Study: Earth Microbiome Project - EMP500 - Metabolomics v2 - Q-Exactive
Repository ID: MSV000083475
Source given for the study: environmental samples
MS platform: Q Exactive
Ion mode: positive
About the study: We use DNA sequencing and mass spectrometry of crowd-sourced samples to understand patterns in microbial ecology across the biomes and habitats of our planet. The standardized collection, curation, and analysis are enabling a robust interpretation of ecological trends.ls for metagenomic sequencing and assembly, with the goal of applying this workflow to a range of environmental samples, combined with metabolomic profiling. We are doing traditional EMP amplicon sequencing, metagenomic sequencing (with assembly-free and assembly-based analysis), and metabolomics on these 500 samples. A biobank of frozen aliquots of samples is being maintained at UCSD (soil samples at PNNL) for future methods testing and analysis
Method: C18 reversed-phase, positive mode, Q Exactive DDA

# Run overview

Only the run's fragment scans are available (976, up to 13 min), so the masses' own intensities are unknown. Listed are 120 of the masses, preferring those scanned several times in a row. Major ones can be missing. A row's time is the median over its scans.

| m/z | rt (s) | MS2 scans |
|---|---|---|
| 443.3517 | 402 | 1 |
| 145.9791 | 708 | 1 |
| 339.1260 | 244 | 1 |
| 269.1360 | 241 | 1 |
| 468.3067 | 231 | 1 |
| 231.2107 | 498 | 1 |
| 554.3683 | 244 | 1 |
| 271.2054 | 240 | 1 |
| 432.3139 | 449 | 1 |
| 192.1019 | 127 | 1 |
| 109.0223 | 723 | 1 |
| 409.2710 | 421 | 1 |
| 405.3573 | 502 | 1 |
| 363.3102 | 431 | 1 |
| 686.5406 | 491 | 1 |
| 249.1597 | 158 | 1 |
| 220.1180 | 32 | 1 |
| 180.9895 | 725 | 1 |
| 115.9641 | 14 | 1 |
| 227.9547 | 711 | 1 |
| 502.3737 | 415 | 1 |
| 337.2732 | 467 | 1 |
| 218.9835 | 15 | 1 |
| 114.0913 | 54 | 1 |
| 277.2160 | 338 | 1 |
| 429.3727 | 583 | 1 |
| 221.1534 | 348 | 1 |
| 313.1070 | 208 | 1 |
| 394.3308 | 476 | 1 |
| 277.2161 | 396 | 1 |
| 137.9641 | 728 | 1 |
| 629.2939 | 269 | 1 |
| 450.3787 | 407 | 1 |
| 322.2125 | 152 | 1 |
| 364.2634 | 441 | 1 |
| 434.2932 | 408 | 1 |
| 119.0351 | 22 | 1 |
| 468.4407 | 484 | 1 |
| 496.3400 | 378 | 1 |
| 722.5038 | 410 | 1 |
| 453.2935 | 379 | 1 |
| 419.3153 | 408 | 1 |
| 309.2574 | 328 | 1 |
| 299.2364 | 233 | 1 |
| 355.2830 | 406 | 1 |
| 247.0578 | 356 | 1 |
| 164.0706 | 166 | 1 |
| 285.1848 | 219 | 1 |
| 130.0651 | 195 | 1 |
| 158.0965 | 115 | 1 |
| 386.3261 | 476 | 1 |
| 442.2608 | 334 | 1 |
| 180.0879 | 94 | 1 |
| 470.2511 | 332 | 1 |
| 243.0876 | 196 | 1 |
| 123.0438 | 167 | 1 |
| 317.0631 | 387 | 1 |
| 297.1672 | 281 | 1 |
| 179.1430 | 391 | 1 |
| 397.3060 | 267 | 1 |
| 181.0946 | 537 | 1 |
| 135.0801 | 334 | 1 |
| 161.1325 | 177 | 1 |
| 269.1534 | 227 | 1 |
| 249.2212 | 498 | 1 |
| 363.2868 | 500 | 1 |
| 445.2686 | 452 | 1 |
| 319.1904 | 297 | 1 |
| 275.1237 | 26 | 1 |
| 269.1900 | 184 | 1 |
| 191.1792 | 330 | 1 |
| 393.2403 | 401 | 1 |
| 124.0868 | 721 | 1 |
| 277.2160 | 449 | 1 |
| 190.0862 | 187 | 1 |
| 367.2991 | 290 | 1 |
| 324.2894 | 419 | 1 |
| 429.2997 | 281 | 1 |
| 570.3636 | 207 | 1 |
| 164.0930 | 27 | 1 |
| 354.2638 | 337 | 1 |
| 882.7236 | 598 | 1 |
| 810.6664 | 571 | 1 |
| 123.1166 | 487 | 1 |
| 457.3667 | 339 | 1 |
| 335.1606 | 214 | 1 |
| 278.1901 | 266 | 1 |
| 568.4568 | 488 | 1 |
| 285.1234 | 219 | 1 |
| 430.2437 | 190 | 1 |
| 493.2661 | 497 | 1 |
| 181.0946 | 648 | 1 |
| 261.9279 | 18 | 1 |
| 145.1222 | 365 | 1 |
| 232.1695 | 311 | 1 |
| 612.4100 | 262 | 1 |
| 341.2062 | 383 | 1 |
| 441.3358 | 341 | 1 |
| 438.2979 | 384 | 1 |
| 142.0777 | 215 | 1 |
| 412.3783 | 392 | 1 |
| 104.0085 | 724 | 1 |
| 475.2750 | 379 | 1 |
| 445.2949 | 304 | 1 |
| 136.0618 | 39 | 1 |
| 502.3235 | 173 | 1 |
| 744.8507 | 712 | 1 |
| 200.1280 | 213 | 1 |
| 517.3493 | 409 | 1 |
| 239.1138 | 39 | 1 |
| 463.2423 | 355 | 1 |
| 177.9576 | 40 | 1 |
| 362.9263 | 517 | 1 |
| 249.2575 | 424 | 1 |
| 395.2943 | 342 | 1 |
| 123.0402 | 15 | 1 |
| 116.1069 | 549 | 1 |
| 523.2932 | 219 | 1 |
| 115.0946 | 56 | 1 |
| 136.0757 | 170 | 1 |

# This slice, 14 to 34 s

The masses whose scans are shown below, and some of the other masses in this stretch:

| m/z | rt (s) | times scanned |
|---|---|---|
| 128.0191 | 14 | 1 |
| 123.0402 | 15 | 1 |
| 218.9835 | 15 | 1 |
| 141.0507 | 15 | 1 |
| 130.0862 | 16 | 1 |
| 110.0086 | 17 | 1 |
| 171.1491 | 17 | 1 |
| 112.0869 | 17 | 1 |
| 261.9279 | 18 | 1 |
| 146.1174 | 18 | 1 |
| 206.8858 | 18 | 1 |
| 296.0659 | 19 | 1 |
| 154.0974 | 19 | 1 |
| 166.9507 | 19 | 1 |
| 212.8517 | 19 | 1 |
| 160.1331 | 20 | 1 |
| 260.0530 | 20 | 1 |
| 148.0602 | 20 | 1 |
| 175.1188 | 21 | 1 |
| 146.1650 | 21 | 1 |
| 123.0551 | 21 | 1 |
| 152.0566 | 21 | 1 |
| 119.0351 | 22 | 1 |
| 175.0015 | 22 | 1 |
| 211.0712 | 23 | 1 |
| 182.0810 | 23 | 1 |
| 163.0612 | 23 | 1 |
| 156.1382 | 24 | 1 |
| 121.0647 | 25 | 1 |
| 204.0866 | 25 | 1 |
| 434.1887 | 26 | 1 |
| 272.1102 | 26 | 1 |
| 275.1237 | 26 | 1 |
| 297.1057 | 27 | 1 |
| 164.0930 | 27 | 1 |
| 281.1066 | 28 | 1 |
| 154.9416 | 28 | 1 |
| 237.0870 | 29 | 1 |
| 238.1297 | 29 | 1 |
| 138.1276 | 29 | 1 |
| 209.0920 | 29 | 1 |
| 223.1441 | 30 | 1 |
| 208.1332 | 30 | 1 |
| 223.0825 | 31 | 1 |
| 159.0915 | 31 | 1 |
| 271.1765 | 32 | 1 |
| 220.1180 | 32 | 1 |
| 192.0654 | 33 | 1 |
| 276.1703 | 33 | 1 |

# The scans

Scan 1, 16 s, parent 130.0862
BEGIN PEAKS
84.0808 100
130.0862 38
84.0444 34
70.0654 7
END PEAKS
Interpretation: Composition C6H12NO2+; not identified further. Confidence 1.00.
Peak formulas, by exact mass: 130.0862 C6H12NO2+ precursor; 84.0808 C5H10N+ (CH2O2 lost); 84.0444 C4H6NO+ (C2H6O lost); 70.0654 C4H8N+ (C2H4O2 lost)

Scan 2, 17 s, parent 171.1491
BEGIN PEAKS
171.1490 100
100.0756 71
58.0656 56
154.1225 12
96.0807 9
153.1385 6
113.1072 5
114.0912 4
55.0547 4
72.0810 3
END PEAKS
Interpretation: Composition C9H19N2O+; not identified further. Confidence 0.99.
Peak formulas, by exact mass: 171.1490 C9H19N2O+ precursor; 154.1225 C9H16NO+ (NH3 lost); 153.1385 C9H17N2+ (H2O lost); 114.0912 C6H12NO+ (C3H7N lost); 113.1072 C6H13N2+ (C3H6O lost); 100.0756 C5H10NO+ (C4H9N lost); 96.0807 C6H10N+ (C3H9NO lost); 72.0810 C4H10N+ (C5H9NO lost); 58.0656 C3H8N+; 55.0547 C4H7+

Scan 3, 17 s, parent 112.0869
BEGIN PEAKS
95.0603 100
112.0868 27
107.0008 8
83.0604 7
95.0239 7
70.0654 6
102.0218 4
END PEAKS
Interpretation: Composition C5H10N3+; not identified further. Possibly formed in the source. Confidence 1.00.
Peak formulas, by exact mass: 112.0868 C5H10N3+ precursor; 95.0603 C5H7N2+ (NH3 lost); 83.0604 C4H7N2+ (CH3N lost); 70.0654 C4H8N+ (CH2N2 lost)

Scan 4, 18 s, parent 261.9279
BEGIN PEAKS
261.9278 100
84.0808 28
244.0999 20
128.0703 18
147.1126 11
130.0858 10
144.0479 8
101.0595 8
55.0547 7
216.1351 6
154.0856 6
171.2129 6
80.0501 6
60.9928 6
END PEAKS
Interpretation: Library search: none. Formula: undetermined. Low-mass fragments fit 55.0547 C4H7+.

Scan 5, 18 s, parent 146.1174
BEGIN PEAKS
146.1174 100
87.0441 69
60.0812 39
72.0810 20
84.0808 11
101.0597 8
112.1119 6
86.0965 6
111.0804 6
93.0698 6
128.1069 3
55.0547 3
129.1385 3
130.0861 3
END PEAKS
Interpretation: Composition C7H16NO2+; not identified further. Confidence 1.00.
Peak formulas, by exact mass: 146.1174 C7H16NO2+ precursor; 128.1069 C7H14NO+ (H2O lost); 111.0804 C7H11O+ (H2O + NH3 lost); 101.0597 C5H9O2+ (C2H7N lost); 93.0698 C7H9+ (2 H2O + NH3 lost); 87.0441 C4H7O2+ (C3H9N lost); 86.0965 C5H12N+ (C2H4O2 lost); 84.0808 C5H10N+ (C2H6O2 lost); 72.0810 C4H10N+ (C3H6O2 lost); 60.0812 C3H10N+ (C4H6O2 lost); 55.0547 C4H7+ (C3H9NO2 lost)

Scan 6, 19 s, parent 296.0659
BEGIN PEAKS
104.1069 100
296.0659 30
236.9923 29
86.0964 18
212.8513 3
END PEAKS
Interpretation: [M+K]+ of C8H20NO6P: Glycero-3-phosphocholine, C[N+](C)(C)CCOP(=O)([O-])OCC(O)CO. Confidence 0.95. Likely class: Glycerophospholipids.
Structure candidates for C8H20NO6P [M+K]+, most likely first: Glycero-3-phosphocholine, C[N+](C)(C)CCOP(=O)([O-])OCC(O)CO 0.95; not listed 0.05
Peak formulas, by exact mass: 296.0659 C8H20KNO6P+ precursor; 236.9923 C5H11KO6P+ from *CCOP(=O)([O-])OCC(O)CO; 104.1069 C5H14NO+ choline; 86.0964 C5H12N+

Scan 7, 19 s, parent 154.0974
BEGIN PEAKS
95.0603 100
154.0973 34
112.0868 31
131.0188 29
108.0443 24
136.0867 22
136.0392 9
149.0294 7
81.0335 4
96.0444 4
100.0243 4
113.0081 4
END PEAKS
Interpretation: N-Acetylhistamine, C7H11N3O, [M+H]+, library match (level 2). SMILES CC(=O)NCCc1c[nH]cn1.
Peak formulas, by exact mass: 154.0973 C7H12N3O+ precursor; 136.0867 C7H10N3+ (H2O lost); 112.0868 C5H10N3+ (C2H2O lost); 95.0603 C5H7N2+ from *CCc1c[nH]cn1

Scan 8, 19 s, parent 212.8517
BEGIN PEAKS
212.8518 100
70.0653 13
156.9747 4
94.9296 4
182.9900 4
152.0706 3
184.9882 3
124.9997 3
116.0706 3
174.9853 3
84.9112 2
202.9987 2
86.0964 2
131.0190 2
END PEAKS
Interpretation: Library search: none. Formula: undetermined.

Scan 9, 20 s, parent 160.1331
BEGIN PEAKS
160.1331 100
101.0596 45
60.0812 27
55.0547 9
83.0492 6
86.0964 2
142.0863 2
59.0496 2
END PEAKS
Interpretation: Composition C8H18NO2+; not identified further. Confidence 1.00.
Peak formulas, by exact mass: 160.1331 C8H18NO2+ precursor; 101.0596 C5H9O2+ (C3H9N lost); 86.0964 C5H12N+ (C3H6O2 lost); 83.0492 C5H7O+; 60.0812 C3H10N+; 55.0547 C4H7+

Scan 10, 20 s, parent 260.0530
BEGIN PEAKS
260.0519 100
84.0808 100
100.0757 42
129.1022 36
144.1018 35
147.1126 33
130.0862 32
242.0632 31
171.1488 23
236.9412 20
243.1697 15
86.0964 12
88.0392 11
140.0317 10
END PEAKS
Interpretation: Best ion formula, uncertain: C6H15NO8P+. The call may need more than this one scan.

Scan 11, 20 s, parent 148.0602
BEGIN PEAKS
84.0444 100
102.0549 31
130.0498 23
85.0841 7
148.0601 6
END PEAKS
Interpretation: Level 2: glutamic acid | C5H9NO4 | [M+H]+ | NC(CCC(=O)O)C(=O)O.
Peak formulas, by exact mass: 148.0601 C5H10NO4+ precursor; 130.0498 C5H8NO3+ (H2O lost); 102.0549 C4H8NO2+ (CH2O2 lost); 84.0444 C4H6NO+ (CH2O2 + H2O lost)

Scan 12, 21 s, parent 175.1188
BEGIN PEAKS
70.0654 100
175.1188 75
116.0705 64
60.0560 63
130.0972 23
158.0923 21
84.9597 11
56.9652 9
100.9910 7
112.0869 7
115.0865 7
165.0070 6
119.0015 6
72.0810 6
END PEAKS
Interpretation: Neutral formula C6H14N4O2 ([M+H]+); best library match Arginine, SMILES NC(CCCNC(=N)N)C(=O)O.
Peak formulas, by exact mass: 175.1188 C6H15N4O2+ precursor; 158.0923 C6H12N3O2+ (NH3 lost); 130.0972 C5H12N3O+ (CH3NO lost); 116.0705 C5H10NO2+ from *CCCC(N)C(=O)O; 115.0865 C5H11N2O+ (CH4N2O lost); 112.0869 C5H10N3+ (CH5NO2 lost); 72.0810 C4H10N+; 70.0654 C4H8N+

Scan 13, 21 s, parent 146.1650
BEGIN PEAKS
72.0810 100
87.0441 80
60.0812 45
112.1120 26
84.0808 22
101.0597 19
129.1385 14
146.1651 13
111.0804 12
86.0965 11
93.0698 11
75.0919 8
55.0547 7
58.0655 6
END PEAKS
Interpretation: [M+H]+ of C7H19N3; best candidate, uncertain: spermidine, NCCCCNCCCN. Confidence 0.57.
Structure candidates for C7H19N3 [M+H]+, most likely first: spermidine, NCCCCNCCCN 0.57; not listed 0.43
Peak formulas, by exact mass: 146.1651 C7H20N3+ precursor; 129.1385 C7H17N2+ (NH3 lost); 86.0965 C5H12N+ (C2H8N2 lost); 75.0919 C3H11N2+ (C4H9N lost); 72.0810 C4H10N+ (C3H10N2 lost); 60.0812 C3H10N+ (C4H10N2 lost); 58.0655 C3H8N+ (C4H12N2 lost); 55.0547 C4H7+

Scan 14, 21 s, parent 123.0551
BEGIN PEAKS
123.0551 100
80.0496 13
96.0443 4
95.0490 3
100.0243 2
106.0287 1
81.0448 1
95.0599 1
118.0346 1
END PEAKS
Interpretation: [M+H]+ of C6H6N2O; best candidate, uncertain: Nicotinamide, NC(=O)c1cccnc1. Confidence 0.64. Likely class: Pyridines and derivatives.
Structure candidates for C6H6N2O [M+H]+, most likely first: Nicotinamide, NC(=O)c1cccnc1 0.64; Isonicotinamide, NC(=O)c1ccncc1 0.08; not listed 0.28
Peak formulas, by exact mass: 123.0551 C6H7N2O+ precursor; 106.0287 C6H4NO+ (NH3 lost); 96.0443 C5H6NO+ (HCN lost); 95.0599 C5H7N2+ (CO lost); 81.0448 C4H5N2+ (C2H2O lost); 80.0496 C5H6N+ (HNCO lost)

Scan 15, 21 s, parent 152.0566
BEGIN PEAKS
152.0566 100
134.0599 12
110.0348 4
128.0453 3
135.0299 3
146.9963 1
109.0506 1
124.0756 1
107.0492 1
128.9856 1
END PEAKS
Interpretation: Composition C5H6N5O+; not identified further.

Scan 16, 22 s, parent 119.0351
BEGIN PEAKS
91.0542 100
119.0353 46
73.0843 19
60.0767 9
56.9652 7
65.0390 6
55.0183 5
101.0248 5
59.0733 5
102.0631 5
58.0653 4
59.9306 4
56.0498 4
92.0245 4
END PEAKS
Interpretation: Composition C5H3N4+; not identified further. Another ion of the same compound would help confirm this.

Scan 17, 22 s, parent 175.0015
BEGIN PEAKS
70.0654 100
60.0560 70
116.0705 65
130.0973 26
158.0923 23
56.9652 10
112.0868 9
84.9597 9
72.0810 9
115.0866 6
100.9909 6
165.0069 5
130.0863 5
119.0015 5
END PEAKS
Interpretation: Best ion formula, uncertain: C5H4KN4O+. Another ion of the same compound would help confirm this. Some main peaks are unassigned, so the spectrum may be mixed.

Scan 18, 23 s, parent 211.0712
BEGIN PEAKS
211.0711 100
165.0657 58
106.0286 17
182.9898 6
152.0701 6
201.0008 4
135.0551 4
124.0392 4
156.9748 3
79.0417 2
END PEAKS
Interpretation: [M+H]+ of C9H10N2O4; best candidate, uncertain: 2-hydroxy-3-(pyridine-3-carbonylamino)propanoic acid, O=C(NCC(O)C(=O)O)c1cccnc1. Confidence 0.66.
Structure candidates for C9H10N2O4 [M+H]+, most likely first: 2-hydroxy-3-(pyridine-3-carbonylamino)propanoic acid, O=C(NCC(O)C(=O)O)c1cccnc1 0.66; not listed 0.34
Peak formulas, by exact mass: 211.0711 C9H11N2O4+ precursor; 165.0657 C8H9N2O2+ (CH2O2 lost); 152.0701 C8H10NO2+ (CHNO2 lost); 135.0551 C7H7N2O+ (C2H4O3 lost); 124.0392 C6H6NO2+ (C3H5NO2 lost); 106.0286 C6H4NO+

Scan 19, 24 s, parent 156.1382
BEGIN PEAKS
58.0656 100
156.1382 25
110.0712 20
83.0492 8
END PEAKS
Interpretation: [M+H]+ of C9H17NO, probably Triacetonamine, CC1(C)CC(=O)CC(C)(C)N1. Confidence 0.85.
Structure candidates for C9H17NO [M+H]+, most likely first: Triacetonamine, CC1(C)CC(=O)CC(C)(C)N1 0.85; not listed 0.15
Peak formulas, by exact mass: 156.1382 C9H18NO+ precursor; 83.0492 C5H7O+ (C4H11N lost); 58.0656 C3H8N+ (C6H10O lost)

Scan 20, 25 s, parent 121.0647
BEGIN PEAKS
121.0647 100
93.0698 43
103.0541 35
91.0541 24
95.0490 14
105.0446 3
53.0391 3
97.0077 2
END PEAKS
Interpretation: Composition C8H9O+; not identified further. Confidence 1.00.
Peak formulas, by exact mass: 121.0647 C8H9O+ precursor; 103.0541 C8H7+ (H2O lost); 95.0490 C6H7O+ (C2H2 lost); 93.0698 C7H9+ (CO lost); 91.0541 C7H7+ (CH2O lost); 53.0391 C4H5+ (C4H4O lost)

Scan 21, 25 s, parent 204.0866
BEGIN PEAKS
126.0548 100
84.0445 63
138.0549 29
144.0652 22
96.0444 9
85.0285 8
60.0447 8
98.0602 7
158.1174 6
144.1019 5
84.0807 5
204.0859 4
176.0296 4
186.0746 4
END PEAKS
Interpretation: Neutral formula C8H15NO6 ([M+H-H2O]+); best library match N-acetylglucosamine, SMILES O1C(O)C(NC(C)=O)C(O)C(O)C1CO. Alternative with the same formula: N-Acetyl-D-Mannosamine (CC(=O)NC(C=O)C(O)C(O)C(O)CO).
Peak formulas, by exact mass: 204.0859 C8H14NO5+ precursor; 144.0652 C6H10NO3+ (C2H4O2 lost); 138.0549 C7H8NO2+; 126.0548 C6H8NO2+ (C2H6O3 lost); 98.0602 C5H8NO+; 96.0444 C5H6NO+; 84.0807 C5H10N+; 84.0445 C4H6NO+; 60.0447 C2H6NO+

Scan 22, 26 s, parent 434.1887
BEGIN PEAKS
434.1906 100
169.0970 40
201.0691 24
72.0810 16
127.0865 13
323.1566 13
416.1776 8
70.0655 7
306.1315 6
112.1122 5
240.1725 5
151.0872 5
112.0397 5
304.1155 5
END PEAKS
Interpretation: Likely formula C17H31N5O4S2 ([M+H]+, ion C17H32N5O4S2+). Confidence 0.86.
Peak formulas, by exact mass: 434.1906 C17H32N5O4S2+ precursor; 416.1776 C17H30N5O3S2+ (H2O lost); 323.1566 C12H27N4O2S2+; 304.1155 C12H22N3O2S2+; 169.0970 C8H13N2O2+; 151.0872 C8H11N2O+; 127.0865 C6H11N2O+; 112.1122 C7H14N+; 112.0397 C5H6NO2+; 72.0810 C4H10N+; 70.0655 C4H8N+

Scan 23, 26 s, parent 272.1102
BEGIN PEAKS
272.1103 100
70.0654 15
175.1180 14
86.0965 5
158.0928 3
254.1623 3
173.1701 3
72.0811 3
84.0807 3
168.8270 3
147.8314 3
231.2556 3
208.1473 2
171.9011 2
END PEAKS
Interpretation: Best ion formula, uncertain: C10H19NNaO6+. Another ion of the same compound would help confirm this.

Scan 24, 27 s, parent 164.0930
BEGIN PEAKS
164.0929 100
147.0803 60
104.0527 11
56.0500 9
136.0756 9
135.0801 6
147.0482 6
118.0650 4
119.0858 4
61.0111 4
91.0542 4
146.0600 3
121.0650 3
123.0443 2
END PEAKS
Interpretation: Best ion formula, uncertain: C7H10N5+. This scan alone may not settle the call.

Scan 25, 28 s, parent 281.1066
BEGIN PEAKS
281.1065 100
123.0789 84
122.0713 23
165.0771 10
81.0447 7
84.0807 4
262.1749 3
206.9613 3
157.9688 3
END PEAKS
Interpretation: Best ion formula, uncertain: C12H17N4O2S+. Confidence 0.81.
Peak formulas, by exact mass: 281.1065 C12H17N4O2S+ precursor; 165.0771 C7H9N4O+; 123.0789 C6H9N3+•; 122.0713 C6H8N3+; 84.0807 C5H10N+; 81.0447 C4H5N2+

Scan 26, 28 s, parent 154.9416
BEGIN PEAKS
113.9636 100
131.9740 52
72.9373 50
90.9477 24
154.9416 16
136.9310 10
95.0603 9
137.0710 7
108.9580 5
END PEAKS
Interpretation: Likely inorganic or metal-containing ion. Confidence 0.80.

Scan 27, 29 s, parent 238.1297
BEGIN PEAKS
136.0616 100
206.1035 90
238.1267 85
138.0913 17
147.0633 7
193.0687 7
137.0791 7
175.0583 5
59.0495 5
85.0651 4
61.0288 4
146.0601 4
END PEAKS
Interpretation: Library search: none. Ranked ion formulas (unconfirmed): C10H16N5O2+, score 0.81. Under C10H16N5O2+: fragments: 206.1035 C9H12N5O+, 138.0913 C8H12NO+, 136.0616 C5H6N5+, 85.0651 C5H9O+, 59.0495 C3H7O+. Precursor loses CH4O to 206.1035.

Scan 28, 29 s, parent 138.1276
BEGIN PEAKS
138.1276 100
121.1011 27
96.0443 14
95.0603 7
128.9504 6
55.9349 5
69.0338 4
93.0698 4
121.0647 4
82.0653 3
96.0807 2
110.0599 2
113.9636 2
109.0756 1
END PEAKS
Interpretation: Composition C9H16N+; not identified further.

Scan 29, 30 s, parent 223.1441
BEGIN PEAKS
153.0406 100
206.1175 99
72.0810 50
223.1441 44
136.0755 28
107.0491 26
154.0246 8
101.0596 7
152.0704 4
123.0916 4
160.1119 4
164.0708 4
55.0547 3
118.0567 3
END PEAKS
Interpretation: Composition C12H19N2O2+; not identified further. Confidence 1.00.
Peak formulas, by exact mass: 223.1441 C12H19N2O2+ precursor; 206.1175 C12H16NO2+ (NH3 lost); 152.0704 C8H10NO2+ (C4H9N lost); 136.0755 C8H10NO+ (C4H9NO lost); 123.0916 C7H11N2+; 107.0491 C7H7O+; 101.0596 C5H9O2+; 72.0810 C4H10N+

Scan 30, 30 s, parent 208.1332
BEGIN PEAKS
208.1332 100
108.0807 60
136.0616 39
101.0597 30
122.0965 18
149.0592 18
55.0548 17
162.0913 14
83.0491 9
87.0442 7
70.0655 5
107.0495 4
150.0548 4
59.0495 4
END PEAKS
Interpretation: Composition C12H18NO2+; not identified further. Confidence 0.99.
Peak formulas, by exact mass: 208.1332 C12H18NO2+ precursor; 162.0913 C10H12NO+ (C2H6O lost); 150.0548 C8H8NO2+ (C4H10 lost); 149.0592 C9H9O2+ (C3H9N lost); 122.0965 C8H12N+ (C4H6O2 lost); 108.0807 C7H10N+; 107.0495 C7H7O+; 101.0597 C5H9O2+; 87.0442 C4H7O2+; 83.0491 C5H7O+; 70.0655 C4H8N+; 59.0495 C3H7O+; 55.0548 C4H7+

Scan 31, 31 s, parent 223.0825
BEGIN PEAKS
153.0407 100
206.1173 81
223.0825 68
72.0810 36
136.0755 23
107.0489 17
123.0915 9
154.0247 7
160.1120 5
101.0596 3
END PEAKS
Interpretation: Best ion formula, uncertain: C9H11N4O3+. Confidence 0.68.
Peak formulas, by exact mass: 223.0825 C9H11N4O3+ precursor; 154.0247 C5H4N3O3+ (C4H7N lost); 153.0407 C5H5N4O2+ (C4H6O lost); 136.0755 C8H10NO+ (CHN3O2 lost); 123.0915 C7H11N2+ (C2N2O3 lost); 107.0489 C7H7O+

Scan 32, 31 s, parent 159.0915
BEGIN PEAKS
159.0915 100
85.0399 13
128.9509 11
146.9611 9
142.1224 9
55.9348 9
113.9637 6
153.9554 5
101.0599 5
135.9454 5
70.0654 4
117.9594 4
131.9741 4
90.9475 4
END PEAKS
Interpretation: Composition C10H11N2+; not identified further. This scan alone may not settle the call.

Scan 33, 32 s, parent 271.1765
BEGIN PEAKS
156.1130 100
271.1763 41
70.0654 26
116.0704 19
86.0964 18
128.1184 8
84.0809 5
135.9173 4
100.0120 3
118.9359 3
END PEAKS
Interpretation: Likely formula C12H22N4O3 ([M+H]+, ion C12H23N4O3+). Confidence 0.76.
Peak formulas, by exact mass: 271.1763 C12H23N4O3+ precursor; 156.1130 C7H14N3O+; 128.1184 C6H14N3+; 116.0704 C5H10NO2+; 86.0964 C5H12N+; 84.0809 C5H10N+; 70.0654 C4H8N+

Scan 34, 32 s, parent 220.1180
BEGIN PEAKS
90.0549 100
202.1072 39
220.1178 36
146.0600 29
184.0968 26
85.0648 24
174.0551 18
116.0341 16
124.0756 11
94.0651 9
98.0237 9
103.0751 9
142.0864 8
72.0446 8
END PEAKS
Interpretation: [M+H]+, C9H17NO5, CC(C)(CO)C(O)C(=O)NCCC(=O)O, pantothenic acid [level 2].
Peak formulas, by exact mass: 220.1178 C9H18NO5+ precursor; 202.1072 C9H16NO4+ (H2O lost); 184.0968 C9H14NO3+ (2 H2O lost); 142.0864 C7H12NO2+ (C2H6O3 lost); 124.0756 C7H10NO+; 116.0341 C4H6NO3+ from *C(=O)NCCC(=O)O; 103.0751 C5H11O2+ from *C(O)C(C)(C)CO; 98.0237 C4H4NO2+; 90.0549 C3H8NO2+; 85.0648 C5H9O+; 72.0446 C3H6NO+

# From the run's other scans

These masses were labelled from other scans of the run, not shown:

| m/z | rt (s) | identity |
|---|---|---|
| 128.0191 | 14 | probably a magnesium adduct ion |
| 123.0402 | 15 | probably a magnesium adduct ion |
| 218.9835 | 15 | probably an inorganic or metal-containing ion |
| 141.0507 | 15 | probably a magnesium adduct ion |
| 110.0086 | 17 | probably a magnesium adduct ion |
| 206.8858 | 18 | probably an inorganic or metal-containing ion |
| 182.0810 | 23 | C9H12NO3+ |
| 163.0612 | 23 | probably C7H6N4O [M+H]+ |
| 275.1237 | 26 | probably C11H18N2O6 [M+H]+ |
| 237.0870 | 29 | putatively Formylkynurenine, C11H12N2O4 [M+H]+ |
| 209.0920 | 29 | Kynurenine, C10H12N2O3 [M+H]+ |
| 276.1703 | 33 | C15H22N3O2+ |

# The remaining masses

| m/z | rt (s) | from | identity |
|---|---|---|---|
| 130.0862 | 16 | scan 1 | C6H12NO2+ |
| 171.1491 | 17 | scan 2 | C9H19N2O+ |
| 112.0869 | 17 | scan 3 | C5H10N3+ |
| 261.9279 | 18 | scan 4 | unknown |
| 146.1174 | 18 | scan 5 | C7H16NO2+ |
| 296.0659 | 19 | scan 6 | Glycero-3-phosphocholine, C8H20NO6P [M+K]+ |
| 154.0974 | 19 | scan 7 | putatively N-Acetylhistamine, C7H11N3O [M+H]+ |
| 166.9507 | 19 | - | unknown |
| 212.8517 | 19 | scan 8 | unknown |
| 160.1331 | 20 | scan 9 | C8H18NO2+ |
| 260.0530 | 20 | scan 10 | tentatively C6H15NO8P+ |
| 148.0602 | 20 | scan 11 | putatively glutamic acid, C5H9NO4 [M+H]+ |
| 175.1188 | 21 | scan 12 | putatively Arginine, C6H14N4O2 [M+H]+ |
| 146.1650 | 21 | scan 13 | tentatively spermidine, C7H19N3 [M+H]+ |
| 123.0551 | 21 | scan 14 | tentatively Nicotinamide, C6H6N2O [M+H]+ |
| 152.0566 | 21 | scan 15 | probably C5H6N5O+ |
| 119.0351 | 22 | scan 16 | probably C5H3N4+ |
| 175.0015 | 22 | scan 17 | tentatively C5H4KN4O+ (the spectrum may be mixed) |
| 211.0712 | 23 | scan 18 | tentatively 2-hydroxy-3-(pyridine-3-carbonylamino)propanoic acid, C9H10N2O4 [M+H]+ |
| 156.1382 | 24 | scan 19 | likely Triacetonamine, C9H17NO [M+H]+, usually a lab contaminant |
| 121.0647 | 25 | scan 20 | C8H9O+ |
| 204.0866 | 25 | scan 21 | putatively N-acetylglucosamine or an isomer, C8H15NO6 [M+H-H2O]+ |
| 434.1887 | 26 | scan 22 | probably C17H31N5O4S2 [M+H]+ |
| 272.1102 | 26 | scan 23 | tentatively C10H19NNaO6+ |
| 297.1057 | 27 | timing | probably [M+Na]+ of the molecule that gives 275.1237 (C11H18N2O6) |
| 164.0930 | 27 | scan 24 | tentatively C7H10N5+ |
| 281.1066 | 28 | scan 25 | tentatively C12H17N4O2S+ |
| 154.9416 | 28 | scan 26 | probably an inorganic or metal-containing ion |
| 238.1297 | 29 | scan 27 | unknown |
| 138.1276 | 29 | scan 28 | probably C9H16N+ |
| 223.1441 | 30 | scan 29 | C12H19N2O2+ |
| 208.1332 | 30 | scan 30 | C12H18NO2+ |
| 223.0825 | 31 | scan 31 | tentatively C9H11N4O3+ |
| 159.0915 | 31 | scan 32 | probably C10H11N2+ |
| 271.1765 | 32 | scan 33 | probably C12H22N4O3 [M+H]+ |
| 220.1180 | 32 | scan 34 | putatively pantothenic acid, C9H17NO5 [M+H]+ |
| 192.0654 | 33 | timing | probably [M+H-NH3]+ of the molecule that gives 209.0920 (Kynurenine) |

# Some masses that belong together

- At 26 s, 2 masses probably come from one molecule, C11H18N2O6: 275.1237 [M+H]+ and 297.1057 [M+Na]+.
- At 29 s, 2 masses probably come from one molecule, Kynurenine (C10H12N2O3): 209.0920 [M+H]+ and 192.0654 [M+H-NH3]+.